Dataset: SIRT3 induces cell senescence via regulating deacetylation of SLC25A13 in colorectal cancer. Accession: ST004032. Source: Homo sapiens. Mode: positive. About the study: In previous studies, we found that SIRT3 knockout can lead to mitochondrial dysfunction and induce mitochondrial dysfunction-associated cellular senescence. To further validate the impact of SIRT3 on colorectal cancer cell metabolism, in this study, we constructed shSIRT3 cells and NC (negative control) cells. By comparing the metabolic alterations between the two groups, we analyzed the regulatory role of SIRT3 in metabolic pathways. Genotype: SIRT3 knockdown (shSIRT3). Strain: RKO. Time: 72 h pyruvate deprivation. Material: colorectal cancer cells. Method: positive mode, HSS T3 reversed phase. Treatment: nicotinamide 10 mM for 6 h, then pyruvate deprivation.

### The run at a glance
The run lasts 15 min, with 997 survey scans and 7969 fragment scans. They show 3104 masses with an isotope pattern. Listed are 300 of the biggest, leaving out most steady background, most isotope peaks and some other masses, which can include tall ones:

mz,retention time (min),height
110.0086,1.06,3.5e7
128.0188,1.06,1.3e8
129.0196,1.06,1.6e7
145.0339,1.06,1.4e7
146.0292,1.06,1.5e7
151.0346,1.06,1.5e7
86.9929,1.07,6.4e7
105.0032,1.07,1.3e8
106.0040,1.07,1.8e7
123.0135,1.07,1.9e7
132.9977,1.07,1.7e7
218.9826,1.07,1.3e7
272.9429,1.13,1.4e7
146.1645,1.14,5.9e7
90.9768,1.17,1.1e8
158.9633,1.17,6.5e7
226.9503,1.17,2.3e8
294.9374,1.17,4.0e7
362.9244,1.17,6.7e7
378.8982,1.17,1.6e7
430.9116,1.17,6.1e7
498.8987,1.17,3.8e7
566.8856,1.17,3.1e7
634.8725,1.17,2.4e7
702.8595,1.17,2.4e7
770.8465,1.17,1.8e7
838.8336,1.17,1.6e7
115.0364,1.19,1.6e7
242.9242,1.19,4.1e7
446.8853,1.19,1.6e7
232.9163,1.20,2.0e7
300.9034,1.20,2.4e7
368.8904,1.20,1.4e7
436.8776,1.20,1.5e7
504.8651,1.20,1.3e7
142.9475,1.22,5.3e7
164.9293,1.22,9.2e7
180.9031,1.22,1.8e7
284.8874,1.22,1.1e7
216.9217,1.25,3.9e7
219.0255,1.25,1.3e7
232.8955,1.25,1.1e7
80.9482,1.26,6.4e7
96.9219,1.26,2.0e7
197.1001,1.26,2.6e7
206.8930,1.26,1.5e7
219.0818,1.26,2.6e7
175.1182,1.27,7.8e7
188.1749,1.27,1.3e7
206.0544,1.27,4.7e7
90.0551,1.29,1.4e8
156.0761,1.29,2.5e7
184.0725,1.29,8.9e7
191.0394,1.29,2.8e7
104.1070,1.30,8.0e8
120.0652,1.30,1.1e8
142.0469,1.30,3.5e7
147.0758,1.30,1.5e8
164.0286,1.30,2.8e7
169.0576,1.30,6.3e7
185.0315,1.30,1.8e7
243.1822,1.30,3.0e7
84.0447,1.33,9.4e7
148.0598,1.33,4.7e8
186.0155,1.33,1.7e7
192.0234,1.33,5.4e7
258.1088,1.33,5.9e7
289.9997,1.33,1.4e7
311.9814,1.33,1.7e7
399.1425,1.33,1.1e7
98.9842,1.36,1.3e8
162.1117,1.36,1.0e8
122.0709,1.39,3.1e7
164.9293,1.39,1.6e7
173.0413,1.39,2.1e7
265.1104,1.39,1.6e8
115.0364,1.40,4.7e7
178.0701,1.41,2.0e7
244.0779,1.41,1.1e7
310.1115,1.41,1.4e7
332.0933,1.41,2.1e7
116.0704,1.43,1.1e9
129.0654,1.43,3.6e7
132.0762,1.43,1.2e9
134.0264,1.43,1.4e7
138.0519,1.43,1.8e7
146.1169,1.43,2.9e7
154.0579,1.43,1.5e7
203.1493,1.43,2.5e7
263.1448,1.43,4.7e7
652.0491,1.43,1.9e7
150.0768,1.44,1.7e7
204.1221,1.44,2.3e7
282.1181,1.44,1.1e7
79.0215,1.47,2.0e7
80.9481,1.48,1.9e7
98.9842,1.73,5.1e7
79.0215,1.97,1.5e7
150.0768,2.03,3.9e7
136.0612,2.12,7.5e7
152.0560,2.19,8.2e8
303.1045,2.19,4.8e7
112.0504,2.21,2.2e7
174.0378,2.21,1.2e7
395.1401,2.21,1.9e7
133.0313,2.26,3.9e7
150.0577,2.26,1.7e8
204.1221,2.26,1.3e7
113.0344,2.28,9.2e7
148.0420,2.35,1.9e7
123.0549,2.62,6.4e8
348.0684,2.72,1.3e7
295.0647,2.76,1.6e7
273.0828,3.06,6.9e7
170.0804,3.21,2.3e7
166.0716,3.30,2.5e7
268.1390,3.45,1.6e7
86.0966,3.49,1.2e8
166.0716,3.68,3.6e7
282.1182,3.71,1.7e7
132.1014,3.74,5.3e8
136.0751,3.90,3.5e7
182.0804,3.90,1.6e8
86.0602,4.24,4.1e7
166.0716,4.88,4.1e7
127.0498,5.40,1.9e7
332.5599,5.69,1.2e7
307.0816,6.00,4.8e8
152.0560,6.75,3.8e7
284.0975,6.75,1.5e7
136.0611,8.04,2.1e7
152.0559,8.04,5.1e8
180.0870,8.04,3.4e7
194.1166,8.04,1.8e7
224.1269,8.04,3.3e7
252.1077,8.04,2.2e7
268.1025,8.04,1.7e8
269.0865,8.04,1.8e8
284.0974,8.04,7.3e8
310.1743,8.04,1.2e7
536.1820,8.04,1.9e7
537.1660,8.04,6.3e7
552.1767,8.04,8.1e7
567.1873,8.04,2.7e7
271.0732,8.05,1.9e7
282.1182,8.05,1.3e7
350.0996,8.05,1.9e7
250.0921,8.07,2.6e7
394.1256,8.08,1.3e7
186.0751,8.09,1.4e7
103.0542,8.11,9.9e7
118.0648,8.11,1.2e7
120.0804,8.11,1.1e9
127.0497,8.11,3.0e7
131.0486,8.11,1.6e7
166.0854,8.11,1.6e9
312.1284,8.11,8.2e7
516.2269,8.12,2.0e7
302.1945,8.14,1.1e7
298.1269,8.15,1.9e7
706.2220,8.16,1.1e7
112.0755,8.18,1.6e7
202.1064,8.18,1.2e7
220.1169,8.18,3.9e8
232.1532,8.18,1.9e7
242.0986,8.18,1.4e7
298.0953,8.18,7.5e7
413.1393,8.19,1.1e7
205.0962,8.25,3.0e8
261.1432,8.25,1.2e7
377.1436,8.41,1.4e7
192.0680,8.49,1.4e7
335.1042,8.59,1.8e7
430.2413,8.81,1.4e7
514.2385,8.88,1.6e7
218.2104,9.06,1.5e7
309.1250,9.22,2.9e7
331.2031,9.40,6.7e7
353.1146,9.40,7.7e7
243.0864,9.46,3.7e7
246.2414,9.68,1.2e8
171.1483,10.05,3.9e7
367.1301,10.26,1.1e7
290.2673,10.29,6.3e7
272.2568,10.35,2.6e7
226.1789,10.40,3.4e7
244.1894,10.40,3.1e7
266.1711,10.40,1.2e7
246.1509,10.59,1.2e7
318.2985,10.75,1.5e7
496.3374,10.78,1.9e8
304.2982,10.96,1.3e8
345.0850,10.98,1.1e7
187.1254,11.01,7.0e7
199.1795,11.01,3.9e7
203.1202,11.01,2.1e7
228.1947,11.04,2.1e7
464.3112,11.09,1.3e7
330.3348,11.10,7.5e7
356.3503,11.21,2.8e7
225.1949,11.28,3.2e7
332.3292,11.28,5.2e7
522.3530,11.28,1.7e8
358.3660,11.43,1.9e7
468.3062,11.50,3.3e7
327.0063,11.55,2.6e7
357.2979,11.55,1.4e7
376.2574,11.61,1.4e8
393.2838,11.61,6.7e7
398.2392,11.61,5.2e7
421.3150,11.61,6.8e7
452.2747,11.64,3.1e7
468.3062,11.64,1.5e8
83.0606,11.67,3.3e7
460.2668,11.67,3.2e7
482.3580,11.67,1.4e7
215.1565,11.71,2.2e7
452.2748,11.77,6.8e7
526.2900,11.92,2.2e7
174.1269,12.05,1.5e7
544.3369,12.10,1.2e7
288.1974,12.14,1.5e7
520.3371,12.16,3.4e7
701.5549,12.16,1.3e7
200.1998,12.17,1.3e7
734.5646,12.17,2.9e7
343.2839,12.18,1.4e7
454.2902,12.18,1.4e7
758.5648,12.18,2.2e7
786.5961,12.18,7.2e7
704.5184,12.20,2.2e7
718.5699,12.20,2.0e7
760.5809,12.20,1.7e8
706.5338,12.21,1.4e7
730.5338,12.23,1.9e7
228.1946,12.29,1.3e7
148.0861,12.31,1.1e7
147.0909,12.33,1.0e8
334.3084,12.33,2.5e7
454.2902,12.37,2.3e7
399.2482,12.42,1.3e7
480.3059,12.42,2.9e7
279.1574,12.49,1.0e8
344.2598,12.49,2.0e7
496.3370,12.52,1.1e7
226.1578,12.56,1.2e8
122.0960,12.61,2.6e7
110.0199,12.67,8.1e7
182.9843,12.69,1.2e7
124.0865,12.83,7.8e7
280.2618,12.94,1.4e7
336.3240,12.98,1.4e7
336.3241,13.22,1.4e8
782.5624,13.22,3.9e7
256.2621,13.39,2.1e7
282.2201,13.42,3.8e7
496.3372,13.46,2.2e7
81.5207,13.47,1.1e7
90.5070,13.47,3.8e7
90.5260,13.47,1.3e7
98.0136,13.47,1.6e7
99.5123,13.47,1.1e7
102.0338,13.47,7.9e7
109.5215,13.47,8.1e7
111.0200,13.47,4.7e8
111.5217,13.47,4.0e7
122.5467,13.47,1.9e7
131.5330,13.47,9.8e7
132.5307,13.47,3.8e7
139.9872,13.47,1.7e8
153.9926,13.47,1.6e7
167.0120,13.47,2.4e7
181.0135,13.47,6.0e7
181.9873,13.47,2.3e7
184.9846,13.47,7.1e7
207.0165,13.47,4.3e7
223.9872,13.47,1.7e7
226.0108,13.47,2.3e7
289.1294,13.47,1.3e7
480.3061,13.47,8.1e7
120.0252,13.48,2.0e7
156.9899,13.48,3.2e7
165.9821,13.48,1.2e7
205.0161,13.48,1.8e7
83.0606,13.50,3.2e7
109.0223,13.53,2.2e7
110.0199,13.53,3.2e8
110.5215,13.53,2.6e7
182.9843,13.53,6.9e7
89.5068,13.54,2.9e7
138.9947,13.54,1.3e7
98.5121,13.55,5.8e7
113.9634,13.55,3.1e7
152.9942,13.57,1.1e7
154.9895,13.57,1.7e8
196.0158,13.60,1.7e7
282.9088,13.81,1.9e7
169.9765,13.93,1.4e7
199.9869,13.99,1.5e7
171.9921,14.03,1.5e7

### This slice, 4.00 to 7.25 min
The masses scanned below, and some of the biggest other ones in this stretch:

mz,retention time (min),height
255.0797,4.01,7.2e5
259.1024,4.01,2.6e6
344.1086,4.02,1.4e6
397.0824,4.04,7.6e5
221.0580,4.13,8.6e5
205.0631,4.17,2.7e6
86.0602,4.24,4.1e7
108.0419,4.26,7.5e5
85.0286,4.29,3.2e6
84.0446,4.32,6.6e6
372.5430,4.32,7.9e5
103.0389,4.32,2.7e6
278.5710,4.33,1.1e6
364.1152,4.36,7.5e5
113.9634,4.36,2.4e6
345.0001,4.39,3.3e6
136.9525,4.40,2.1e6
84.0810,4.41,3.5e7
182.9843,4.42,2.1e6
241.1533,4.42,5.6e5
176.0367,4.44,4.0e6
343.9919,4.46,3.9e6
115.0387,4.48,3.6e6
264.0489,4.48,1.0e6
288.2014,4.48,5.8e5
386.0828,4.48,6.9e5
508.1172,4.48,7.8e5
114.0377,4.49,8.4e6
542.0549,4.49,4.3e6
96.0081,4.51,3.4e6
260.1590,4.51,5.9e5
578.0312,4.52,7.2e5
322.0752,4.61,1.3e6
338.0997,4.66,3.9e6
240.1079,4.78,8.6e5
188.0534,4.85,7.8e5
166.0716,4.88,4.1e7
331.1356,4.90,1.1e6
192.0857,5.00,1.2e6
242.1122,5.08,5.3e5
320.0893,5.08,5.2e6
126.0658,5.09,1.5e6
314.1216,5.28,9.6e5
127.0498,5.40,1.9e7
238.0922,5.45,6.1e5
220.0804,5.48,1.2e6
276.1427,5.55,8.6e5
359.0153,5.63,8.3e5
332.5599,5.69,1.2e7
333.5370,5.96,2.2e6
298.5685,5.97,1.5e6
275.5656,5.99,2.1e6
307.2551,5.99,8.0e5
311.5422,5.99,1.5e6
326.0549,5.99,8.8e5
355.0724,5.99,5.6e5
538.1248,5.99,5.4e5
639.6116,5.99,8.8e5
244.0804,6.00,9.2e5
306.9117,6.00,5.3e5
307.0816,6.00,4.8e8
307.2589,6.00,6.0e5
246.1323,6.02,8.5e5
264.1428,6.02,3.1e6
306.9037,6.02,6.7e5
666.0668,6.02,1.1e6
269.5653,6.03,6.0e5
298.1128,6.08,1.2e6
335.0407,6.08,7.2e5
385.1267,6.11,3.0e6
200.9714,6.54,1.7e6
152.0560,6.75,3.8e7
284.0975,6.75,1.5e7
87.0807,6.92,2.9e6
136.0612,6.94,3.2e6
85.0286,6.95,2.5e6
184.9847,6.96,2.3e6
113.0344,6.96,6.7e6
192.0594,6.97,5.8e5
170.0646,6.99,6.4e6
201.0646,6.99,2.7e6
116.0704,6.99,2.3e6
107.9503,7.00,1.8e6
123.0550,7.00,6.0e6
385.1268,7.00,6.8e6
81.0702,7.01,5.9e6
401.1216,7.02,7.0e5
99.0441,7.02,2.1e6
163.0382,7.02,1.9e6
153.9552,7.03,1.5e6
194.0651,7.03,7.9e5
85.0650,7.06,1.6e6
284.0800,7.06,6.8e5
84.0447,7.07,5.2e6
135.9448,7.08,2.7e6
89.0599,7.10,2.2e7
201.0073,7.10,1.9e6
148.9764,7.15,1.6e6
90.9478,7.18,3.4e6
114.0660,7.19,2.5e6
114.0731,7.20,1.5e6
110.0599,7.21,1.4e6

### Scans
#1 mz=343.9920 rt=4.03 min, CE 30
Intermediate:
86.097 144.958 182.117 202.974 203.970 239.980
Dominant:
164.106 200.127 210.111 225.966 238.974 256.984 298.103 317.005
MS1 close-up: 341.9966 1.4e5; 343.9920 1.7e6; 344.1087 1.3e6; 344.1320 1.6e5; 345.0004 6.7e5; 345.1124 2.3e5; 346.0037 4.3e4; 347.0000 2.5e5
Likely inorganic or metal-containing ion. This scan alone may not settle the call. (p = 0.78)

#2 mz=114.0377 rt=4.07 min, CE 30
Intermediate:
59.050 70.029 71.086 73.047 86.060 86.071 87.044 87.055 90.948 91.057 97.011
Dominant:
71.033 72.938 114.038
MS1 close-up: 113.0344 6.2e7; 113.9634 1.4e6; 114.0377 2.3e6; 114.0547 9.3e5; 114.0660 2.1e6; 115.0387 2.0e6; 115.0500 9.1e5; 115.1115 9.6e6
Tentative composition C4H5N2O2+. What was isolated is the M+1 isotope of that ion. The spectrum may be mixed.

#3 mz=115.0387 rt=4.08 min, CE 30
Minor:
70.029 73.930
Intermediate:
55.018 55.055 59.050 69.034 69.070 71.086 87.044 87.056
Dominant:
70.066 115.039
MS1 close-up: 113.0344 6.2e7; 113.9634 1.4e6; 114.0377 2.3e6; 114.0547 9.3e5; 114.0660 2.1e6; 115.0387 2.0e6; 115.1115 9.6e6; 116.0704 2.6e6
Low-mass fragments fit 87.044 C4H7O2+, 69.034 C4H5O+. No confident formula. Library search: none. The spectrum may be mixed.

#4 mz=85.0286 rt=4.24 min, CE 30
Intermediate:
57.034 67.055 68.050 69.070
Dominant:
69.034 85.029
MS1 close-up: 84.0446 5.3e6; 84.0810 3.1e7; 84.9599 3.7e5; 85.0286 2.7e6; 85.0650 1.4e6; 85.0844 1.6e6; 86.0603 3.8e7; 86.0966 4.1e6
Tentative composition C4H5O2+. The spectrum may be mixed.

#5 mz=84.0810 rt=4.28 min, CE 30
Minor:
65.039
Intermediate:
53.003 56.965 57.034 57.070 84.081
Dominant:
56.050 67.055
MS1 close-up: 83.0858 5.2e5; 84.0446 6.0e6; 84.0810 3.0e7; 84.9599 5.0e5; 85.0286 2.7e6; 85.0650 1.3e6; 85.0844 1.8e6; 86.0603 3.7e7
Ion C5H10N+, likely [M+H]+ of C5H9N; structure open. (p = 0.72).
Annotated peaks:
- 56.050 C3H6N+ (C2H4 lost)
- 57.070 C4H9+ (HCN lost)
- 67.055 C5H7+ (NH3 lost)
- 84.081 C5H10N+ precursor
Structure candidates for C5H9N [M+H]+, most likely first:
- Pentanenitrile, CCCCC#N (0.31)
- 2-methyl-3-methylideneazetidine, C=C1CNC1C (0.04)
- something else (0.65)

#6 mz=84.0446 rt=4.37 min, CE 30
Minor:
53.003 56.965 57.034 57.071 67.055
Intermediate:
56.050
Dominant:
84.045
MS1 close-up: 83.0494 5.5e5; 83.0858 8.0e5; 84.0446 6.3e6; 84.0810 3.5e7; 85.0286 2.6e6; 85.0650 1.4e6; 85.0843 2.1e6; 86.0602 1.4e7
Ion C4H6NO+, likely [M+H]+ of C4H5NO; structure open. (p = 0.75) The spectrum may be mixed.
Annotated peaks:
- 53.003 C3HO+ (CH5N lost)
- 56.050 C3H6N+ (CO lost)
- 57.034 C3H5O+ (HCN lost)
- 84.045 C4H6NO+ precursor

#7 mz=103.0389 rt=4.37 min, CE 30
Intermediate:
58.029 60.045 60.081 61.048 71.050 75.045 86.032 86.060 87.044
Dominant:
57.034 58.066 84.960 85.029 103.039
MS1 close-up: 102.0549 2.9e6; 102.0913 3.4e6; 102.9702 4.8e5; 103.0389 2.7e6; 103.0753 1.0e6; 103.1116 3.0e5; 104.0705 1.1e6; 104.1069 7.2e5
Tentative composition C4H7O3+.

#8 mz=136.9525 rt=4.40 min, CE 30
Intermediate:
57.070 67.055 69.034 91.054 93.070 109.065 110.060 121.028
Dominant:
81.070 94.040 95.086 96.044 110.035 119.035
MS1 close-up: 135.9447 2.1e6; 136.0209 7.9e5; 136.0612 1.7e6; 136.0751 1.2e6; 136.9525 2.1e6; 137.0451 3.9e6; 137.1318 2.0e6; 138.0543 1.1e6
No confident formula. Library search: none. The spectrum may be mixed.

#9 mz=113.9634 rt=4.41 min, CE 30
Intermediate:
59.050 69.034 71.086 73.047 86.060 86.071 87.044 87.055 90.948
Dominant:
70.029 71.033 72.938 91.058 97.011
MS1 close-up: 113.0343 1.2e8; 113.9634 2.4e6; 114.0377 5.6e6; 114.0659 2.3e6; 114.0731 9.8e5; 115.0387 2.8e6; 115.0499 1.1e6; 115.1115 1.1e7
Likely iron adduct ion: FeC2H4NO+. This scan alone may not settle the call. (p = 0.95) The spectrum may be mixed.

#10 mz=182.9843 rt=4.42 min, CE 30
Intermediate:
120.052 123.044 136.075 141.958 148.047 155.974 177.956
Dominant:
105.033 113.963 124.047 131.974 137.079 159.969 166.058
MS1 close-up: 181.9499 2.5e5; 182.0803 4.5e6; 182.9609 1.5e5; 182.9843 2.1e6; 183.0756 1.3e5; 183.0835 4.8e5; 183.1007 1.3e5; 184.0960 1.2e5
Likely inorganic or metal-containing ion. This scan alone may not settle the call. (p = 0.78)

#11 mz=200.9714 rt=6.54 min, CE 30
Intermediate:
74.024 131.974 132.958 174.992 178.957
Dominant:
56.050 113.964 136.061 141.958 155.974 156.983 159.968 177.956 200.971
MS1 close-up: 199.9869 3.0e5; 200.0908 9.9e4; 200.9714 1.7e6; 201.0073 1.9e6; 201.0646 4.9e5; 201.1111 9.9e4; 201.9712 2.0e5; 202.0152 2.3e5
Likely inorganic or metal-containing ion. (p = 0.80) The spectrum may be mixed.

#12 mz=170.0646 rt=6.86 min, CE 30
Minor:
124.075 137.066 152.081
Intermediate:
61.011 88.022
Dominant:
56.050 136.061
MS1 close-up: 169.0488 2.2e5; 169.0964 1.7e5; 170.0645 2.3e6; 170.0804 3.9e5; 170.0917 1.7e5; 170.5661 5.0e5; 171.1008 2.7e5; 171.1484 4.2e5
Likely multiply charged ion. Another ion of the same compound would help confirm this. (p = 0.90)

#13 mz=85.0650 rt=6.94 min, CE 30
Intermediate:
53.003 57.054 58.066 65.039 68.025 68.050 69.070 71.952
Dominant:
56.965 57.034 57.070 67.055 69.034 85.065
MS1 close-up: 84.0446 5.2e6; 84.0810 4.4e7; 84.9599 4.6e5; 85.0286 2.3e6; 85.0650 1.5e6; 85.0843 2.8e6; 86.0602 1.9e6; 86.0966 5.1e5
Tentative composition C5H9O+. (p = 0.87) The spectrum may be mixed.
Annotated peaks:
- 57.034 C3H5O+ (C2H4 lost)
- 57.070 C4H9+ (CO lost)
- 67.055 C5H7+ (H2O lost)
- 69.034 C4H5O+ (CH4 lost)
- 85.065 C5H9O+ precursor
Structure candidates for C5H8O [M+H]+, most likely first:
- Ethyl vinyl ketone, C=CC(=O)CC (0.25)
- 2,3-dimethylcyclopropan-1-one, CC1C(=O)C1C (0.09)
- 4-Penten-2-one, C=CCC(C)=O (0.06)
- [(1S,3R)-2-bicyclo[1.1.0]butanyl]methanol, OCC1C2CC12 (0.06)
- 5-methyl-2,3-dihydrofuran, CC1=CCCO1 (0.04)
- something else (0.50)

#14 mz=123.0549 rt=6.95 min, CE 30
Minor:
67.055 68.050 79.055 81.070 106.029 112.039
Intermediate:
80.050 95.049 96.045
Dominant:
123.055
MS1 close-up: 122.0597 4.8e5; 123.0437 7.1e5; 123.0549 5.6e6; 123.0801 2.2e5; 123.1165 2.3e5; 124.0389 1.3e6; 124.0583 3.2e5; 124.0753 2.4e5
Tentatively Nicotinamide, NC(=O)c1cccnc1 (C6H6N2O, [M+H]+). (p = 0.57). Likely class: Pyridines and derivatives.
Annotated peaks:
- 67.055 C5H7+ (CN2O lost)
- 68.050 C4H6N+ (C2HNO lost)
- 80.050 C5H6N+ (HNCO lost)
- 96.045 C5H6NO+ (HCN lost)
- 106.029 C6H4NO+ (NH3 lost)
- 123.055 C6H7N2O+ precursor
Structure candidates for C6H6N2O [M+H]+, most likely first:
- Nicotinamide, NC(=O)c1cccnc1 (0.57)
- something else (0.43)

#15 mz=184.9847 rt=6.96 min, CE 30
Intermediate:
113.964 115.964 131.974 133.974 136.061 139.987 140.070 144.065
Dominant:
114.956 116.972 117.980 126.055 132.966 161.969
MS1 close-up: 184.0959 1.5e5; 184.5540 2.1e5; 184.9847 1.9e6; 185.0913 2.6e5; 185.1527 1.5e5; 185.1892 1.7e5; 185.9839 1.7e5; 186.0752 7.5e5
Likely inorganic or metal-containing ion. (p = 0.80)

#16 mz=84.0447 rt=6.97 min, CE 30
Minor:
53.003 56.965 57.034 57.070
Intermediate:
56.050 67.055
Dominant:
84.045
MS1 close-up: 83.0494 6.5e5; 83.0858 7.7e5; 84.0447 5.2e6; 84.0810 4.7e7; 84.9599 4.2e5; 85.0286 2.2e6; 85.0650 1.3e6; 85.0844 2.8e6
Precursor loses CO to 56.050. No confident formula. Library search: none. The spectrum may be mixed.

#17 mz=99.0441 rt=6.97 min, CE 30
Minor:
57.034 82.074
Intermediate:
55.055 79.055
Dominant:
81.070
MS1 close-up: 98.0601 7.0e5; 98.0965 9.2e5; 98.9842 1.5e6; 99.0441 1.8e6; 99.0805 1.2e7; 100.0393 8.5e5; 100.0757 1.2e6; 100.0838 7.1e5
Ion C5H7O2+, likely [M+H]+ of C5H6O2; structure open. Some main peaks are unassigned, so the spectrum may be mixed. The spectrum may be mixed.

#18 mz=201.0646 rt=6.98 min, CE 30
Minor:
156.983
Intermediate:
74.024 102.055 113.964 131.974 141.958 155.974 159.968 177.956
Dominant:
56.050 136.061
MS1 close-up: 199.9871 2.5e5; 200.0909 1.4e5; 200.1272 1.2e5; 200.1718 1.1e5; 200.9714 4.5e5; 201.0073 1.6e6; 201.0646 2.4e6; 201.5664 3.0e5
Low-mass fragments fit 136.061 C5H6N5+, 74.024 C2H4NO2+. No confident formula. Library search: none. The spectrum may be mixed.

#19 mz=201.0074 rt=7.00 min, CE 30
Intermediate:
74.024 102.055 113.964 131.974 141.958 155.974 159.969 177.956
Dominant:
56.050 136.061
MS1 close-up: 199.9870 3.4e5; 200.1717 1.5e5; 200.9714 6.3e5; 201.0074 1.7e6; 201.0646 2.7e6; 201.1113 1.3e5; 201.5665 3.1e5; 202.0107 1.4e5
Likely inorganic or metal-containing ion. This scan alone may not settle the call. (p = 0.78) The spectrum may be mixed.

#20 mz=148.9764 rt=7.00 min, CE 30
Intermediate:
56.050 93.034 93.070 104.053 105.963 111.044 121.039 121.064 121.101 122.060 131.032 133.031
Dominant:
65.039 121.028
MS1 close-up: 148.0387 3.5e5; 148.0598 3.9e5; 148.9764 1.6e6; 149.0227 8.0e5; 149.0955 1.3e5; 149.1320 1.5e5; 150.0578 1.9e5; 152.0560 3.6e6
No confident formula. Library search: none.

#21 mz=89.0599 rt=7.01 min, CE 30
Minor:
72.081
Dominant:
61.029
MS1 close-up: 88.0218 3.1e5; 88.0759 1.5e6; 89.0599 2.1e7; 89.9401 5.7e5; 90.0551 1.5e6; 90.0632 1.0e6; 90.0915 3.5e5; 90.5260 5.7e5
Ion C4H9O2+, likely [M+H]+ of C4H8O2; structure open. (p = 0.76).
Annotated peaks:
- 61.029 C2H5O2+ (C2H4 lost)
Structure candidates for C4H8O2 [M+H]+, most likely first:
- Ethyl acetate, CCOC(C)=O (0.41)
- 2-methoxy-3-methyloxirane, COC1OC1C (0.05)
- 2-methyloxetan-2-ol, CC1(O)CCO1 (0.04)
- something else (0.50)

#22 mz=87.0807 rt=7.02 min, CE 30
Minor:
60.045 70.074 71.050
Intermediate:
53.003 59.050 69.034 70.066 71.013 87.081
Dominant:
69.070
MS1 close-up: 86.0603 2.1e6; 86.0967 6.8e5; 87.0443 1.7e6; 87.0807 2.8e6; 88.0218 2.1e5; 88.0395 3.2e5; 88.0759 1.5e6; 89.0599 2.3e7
Precursor loses H2O to 69.070. Low-mass fragments fit 69.070 C5H9+, 59.050 C3H7O+. No confident formula. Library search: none.

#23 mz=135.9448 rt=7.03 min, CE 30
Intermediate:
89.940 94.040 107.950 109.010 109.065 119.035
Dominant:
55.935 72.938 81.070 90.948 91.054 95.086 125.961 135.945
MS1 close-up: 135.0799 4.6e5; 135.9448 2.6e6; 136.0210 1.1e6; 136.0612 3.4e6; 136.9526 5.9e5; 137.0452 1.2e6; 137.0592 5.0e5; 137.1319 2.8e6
Likely inorganic or metal-containing ion. (p = 0.80) The spectrum may be mixed.

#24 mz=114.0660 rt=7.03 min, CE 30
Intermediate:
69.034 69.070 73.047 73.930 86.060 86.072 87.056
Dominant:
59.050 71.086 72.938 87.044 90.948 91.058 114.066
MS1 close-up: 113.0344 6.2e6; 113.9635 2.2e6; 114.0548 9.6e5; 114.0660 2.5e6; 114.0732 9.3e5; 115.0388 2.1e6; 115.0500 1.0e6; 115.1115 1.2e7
Tentative composition C4H8N3O+. The call may need more than this one scan. The spectrum may be mixed.

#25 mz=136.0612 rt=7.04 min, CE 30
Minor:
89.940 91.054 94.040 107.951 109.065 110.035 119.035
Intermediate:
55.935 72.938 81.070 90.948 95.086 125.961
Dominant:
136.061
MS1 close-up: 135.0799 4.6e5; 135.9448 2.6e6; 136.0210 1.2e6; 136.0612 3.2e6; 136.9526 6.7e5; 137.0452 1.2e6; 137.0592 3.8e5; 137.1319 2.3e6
Tentative composition C5H6N5+. The spectrum may be mixed.

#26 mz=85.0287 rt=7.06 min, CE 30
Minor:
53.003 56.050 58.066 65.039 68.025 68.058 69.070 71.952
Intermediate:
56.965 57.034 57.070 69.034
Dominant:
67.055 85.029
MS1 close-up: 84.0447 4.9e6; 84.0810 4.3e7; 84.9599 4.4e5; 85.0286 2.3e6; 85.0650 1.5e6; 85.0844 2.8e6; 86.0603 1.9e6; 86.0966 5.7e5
Precursor loses CO to 57.034. Low-mass fragments fit 69.034 C4H5O+. No confident formula. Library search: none. The spectrum may be mixed.

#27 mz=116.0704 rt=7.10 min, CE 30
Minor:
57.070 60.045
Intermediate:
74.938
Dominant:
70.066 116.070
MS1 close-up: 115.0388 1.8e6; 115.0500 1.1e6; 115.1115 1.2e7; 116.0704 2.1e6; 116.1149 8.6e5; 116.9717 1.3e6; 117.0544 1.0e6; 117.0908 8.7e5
Likely Proline, O=C(O)C1CCCN1 (C5H9NO2, [M+H]+). (p = 0.87). Likely class: Carboxylic acids and derivatives.
Annotated peaks:
- 57.070 C4H9+ (CHNO2 lost)
- 60.045 C2H6NO+ (C3H4O lost)
- 70.066 C4H8N+ pyrrolinium (proline/pyrrolidine immonium)
- 116.070 C5H10NO2+ precursor
Structure candidates for C5H9NO2 [M+H]+, most likely first:
- Proline, O=C(O)C1CCCN1 (0.87)
- something else (0.13)

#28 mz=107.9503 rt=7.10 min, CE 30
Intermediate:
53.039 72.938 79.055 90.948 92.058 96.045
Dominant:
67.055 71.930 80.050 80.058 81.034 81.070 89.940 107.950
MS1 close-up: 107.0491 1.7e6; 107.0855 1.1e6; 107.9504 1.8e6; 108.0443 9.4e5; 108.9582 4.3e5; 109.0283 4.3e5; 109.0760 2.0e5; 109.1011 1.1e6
Precursor loses H2O to 89.940, 2 H2O to 71.930. No confident formula. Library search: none.

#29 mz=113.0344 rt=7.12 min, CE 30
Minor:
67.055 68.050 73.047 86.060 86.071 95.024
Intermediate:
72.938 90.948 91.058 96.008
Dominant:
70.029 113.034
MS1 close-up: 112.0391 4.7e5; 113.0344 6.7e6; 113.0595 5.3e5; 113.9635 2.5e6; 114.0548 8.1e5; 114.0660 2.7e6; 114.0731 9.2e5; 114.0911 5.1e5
Tentatively Uracil, O=c1cc[nH]c(=O)[nH]1 (C4H4N2O2, [M+H]+). (p = 0.54). Likely class: Diazines.
Annotated peaks:
- 70.029 C3H4NO+ (HNCO lost)
- 95.024 C4H3N2O+ (H2O lost)
- 96.008 C4H2NO2+ (NH3 lost)
- 113.034 C4H5N2O2+ precursor
Structure candidates for C4H4N2O2 [M+H]+, most likely first:
- Uracil, O=c1cc[nH]c(=O)[nH]1 (0.54)
- something else (0.46)

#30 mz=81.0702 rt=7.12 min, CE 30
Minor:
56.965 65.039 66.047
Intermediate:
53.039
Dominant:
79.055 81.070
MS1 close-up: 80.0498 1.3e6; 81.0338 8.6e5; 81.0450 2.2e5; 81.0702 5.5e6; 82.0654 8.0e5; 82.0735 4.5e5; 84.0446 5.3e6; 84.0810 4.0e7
Precursor loses C2H4 to 53.039. Low-mass fragments fit 79.055 C6H7+. No confident formula. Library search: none.

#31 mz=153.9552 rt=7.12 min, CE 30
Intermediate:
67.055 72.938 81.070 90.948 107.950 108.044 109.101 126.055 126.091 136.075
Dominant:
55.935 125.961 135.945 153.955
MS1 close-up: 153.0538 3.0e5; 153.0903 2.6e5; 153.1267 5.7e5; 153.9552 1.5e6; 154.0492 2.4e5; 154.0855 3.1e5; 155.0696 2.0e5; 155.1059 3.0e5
Likely iron adduct ion: FeC2H5NO2Na+. (p = 0.97)

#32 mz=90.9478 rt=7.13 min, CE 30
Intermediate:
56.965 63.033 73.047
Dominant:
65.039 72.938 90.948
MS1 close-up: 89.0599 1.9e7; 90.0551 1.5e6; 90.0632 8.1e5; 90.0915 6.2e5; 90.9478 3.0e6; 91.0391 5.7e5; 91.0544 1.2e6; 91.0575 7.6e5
Precursor loses H2O to 72.938. No confident formula. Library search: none. The spectrum may be mixed.

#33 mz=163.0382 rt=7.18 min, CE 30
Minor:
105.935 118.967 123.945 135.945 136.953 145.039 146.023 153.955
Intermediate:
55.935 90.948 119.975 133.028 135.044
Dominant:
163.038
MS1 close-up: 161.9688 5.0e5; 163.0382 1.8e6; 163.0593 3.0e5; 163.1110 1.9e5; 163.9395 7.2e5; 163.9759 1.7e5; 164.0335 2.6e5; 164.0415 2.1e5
The ion is C9H7O3+.

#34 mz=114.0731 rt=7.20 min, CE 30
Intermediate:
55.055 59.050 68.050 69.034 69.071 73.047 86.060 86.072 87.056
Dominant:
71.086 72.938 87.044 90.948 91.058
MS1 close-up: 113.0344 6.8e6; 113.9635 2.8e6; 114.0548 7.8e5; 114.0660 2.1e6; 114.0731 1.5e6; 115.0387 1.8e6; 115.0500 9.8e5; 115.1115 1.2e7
No confident formula. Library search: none. The spectrum may be mixed.

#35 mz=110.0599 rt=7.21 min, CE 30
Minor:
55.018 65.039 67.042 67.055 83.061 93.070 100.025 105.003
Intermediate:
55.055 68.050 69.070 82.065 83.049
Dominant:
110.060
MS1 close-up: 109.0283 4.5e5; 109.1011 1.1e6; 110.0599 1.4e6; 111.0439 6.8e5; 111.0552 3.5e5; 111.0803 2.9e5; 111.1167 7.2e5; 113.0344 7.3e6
Ion C6H8NO+, likely [M+H]+ of C6H7NO; structure open. (p = 0.72).
Annotated peaks:
- 55.018 C3H3O+ (C3H5N lost)
- 55.055 C4H7+ (C2HNO lost)
- 65.039 C5H5+ (CH3NO lost)
- 67.055 C5H7+ (HNCO lost)
- 68.050 C4H6N+ (C2H2O lost)
- 82.065 C5H8N+ (CO lost)
- 83.049 C5H7O+ (HCN lost)
- 110.060 C6H8NO+ precursor

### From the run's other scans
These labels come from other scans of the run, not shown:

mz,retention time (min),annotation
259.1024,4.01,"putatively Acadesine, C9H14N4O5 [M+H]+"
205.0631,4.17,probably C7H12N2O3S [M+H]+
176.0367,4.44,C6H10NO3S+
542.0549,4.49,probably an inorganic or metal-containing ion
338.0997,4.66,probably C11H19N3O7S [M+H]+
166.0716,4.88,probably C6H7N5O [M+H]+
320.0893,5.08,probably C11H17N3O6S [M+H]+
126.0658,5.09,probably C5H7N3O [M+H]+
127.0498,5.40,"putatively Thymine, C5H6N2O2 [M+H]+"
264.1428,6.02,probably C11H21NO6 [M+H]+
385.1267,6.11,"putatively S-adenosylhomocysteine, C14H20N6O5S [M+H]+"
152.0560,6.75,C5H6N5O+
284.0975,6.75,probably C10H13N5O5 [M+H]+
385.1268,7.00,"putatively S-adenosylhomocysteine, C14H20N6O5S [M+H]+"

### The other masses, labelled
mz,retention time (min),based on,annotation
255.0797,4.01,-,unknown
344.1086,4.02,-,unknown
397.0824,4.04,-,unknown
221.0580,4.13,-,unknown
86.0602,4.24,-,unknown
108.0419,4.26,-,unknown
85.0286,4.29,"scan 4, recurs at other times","tentatively C4H5O2+ (the spectrum may be mixed) (perhaps background, or a peak's tail)"
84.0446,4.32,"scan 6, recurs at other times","probably C4H5NO [M+H]+ (the spectrum may be mixed) (perhaps background, or a peak's tail)"
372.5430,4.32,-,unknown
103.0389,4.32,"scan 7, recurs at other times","tentatively C4H7O3+ (perhaps background, or a peak's tail)"
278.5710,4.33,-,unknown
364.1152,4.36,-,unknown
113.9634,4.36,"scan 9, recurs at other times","probably an iron adduct ion (perhaps background, or a peak's tail)"
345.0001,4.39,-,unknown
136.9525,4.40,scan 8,unknown
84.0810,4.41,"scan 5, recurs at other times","probably C5H9N [M+H]+ (perhaps background, or a peak's tail)"
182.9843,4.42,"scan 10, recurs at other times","probably an inorganic or metal-containing ion (perhaps background, or a peak's tail)"
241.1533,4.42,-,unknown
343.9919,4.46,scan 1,probably an inorganic or metal-containing ion
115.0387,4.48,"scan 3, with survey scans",probably an isotope peak of 113.0343
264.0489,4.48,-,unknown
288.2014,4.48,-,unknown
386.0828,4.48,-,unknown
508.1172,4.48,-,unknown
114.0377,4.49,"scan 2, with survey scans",probably an isotope peak of 113.0343
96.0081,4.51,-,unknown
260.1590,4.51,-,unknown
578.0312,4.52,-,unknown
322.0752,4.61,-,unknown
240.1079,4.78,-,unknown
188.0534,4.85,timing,probably [M+Na]+ of the molecule that gives 166.0716 (C6H7N5O)
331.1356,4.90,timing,probably [2M+H]+ of the molecule that gives 166.0716 (C6H7N5O)
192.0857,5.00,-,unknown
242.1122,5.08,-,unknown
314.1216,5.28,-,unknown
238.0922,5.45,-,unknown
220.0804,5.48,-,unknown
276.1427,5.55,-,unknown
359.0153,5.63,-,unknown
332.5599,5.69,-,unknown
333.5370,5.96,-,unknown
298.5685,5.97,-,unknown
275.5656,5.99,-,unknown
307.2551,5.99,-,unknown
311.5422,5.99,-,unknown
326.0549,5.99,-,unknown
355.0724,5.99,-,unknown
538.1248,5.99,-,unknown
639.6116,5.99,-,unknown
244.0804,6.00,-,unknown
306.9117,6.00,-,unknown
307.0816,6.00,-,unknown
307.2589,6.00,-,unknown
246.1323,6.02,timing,probably [M+H-H2O]+ of the molecule that gives 264.1428 (C11H21NO6)
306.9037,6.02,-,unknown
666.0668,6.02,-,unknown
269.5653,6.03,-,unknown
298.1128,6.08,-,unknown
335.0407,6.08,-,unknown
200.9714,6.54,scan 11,probably an inorganic or metal-containing ion
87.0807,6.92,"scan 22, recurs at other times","unknown (perhaps background, or a peak's tail)"
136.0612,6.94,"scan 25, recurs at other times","tentatively C5H6N5+ (the spectrum may be mixed) (perhaps background, or a peak's tail)"
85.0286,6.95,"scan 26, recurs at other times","unknown (perhaps background, or a peak's tail)"
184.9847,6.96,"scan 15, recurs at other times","probably an inorganic or metal-containing ion (perhaps background, or a peak's tail)"
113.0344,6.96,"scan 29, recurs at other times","tentatively Uracil, C4H4N2O2 [M+H]+ (perhaps background, or a peak's tail)"
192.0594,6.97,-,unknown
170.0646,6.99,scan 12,probably a multiply charged ion
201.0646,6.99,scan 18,unknown
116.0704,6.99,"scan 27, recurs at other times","likely Proline, C5H9NO2 [M+H]+ (perhaps background, or a peak's tail)"
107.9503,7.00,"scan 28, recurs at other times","unknown (perhaps background, or a peak's tail)"
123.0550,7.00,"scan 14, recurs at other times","tentatively Nicotinamide, C6H6N2O [M+H]+ (perhaps background, or a peak's tail)"
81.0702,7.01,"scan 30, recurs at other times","unknown (perhaps background, or a peak's tail)"
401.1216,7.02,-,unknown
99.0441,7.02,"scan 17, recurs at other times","probably C5H6O2 [M+H]+ (the spectrum may be mixed) (perhaps background, or a peak's tail)"
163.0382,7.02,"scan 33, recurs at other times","probably C9H7O3+ (perhaps background, or a peak's tail)"
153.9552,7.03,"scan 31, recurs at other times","probably an iron adduct ion (perhaps background, or a peak's tail)"
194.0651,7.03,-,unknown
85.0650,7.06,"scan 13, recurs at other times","tentatively C5H9O+ (the spectrum may be mixed) (perhaps background, or a peak's tail)"
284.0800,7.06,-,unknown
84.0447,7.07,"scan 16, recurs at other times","unknown (perhaps background, or a peak's tail)"
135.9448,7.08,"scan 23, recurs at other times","probably an inorganic or metal-containing ion (perhaps background, or a peak's tail)"
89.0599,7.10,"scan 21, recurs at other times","probably C4H8O2 [M+H]+ (perhaps background, or a peak's tail)"
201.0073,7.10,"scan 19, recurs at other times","probably an inorganic or metal-containing ion (perhaps background, or a peak's tail)"
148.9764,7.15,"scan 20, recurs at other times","unknown (perhaps background, or a peak's tail)"
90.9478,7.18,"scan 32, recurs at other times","unknown (perhaps background, or a peak's tail)"
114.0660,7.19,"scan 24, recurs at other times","tentatively C4H8N3O+ (the spectrum may be mixed) (perhaps background, or a peak's tail)"
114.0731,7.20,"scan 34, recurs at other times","unknown (perhaps background, or a peak's tail)"
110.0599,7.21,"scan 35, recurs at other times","probably C6H7NO [M+H]+ (perhaps background, or a peak's tail)"

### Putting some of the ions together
- At 4.88 min, 3 masses probably come from one molecule, C6H7N5O: 166.0716 [M+H]+, 188.0534 [M+Na]+ and 331.1356 [2M+H]+.
- At 6.02 min, 2 masses probably come from one molecule, C11H21NO6: 264.1428 [M+H]+ and 246.1323 [M+H-H2O]+.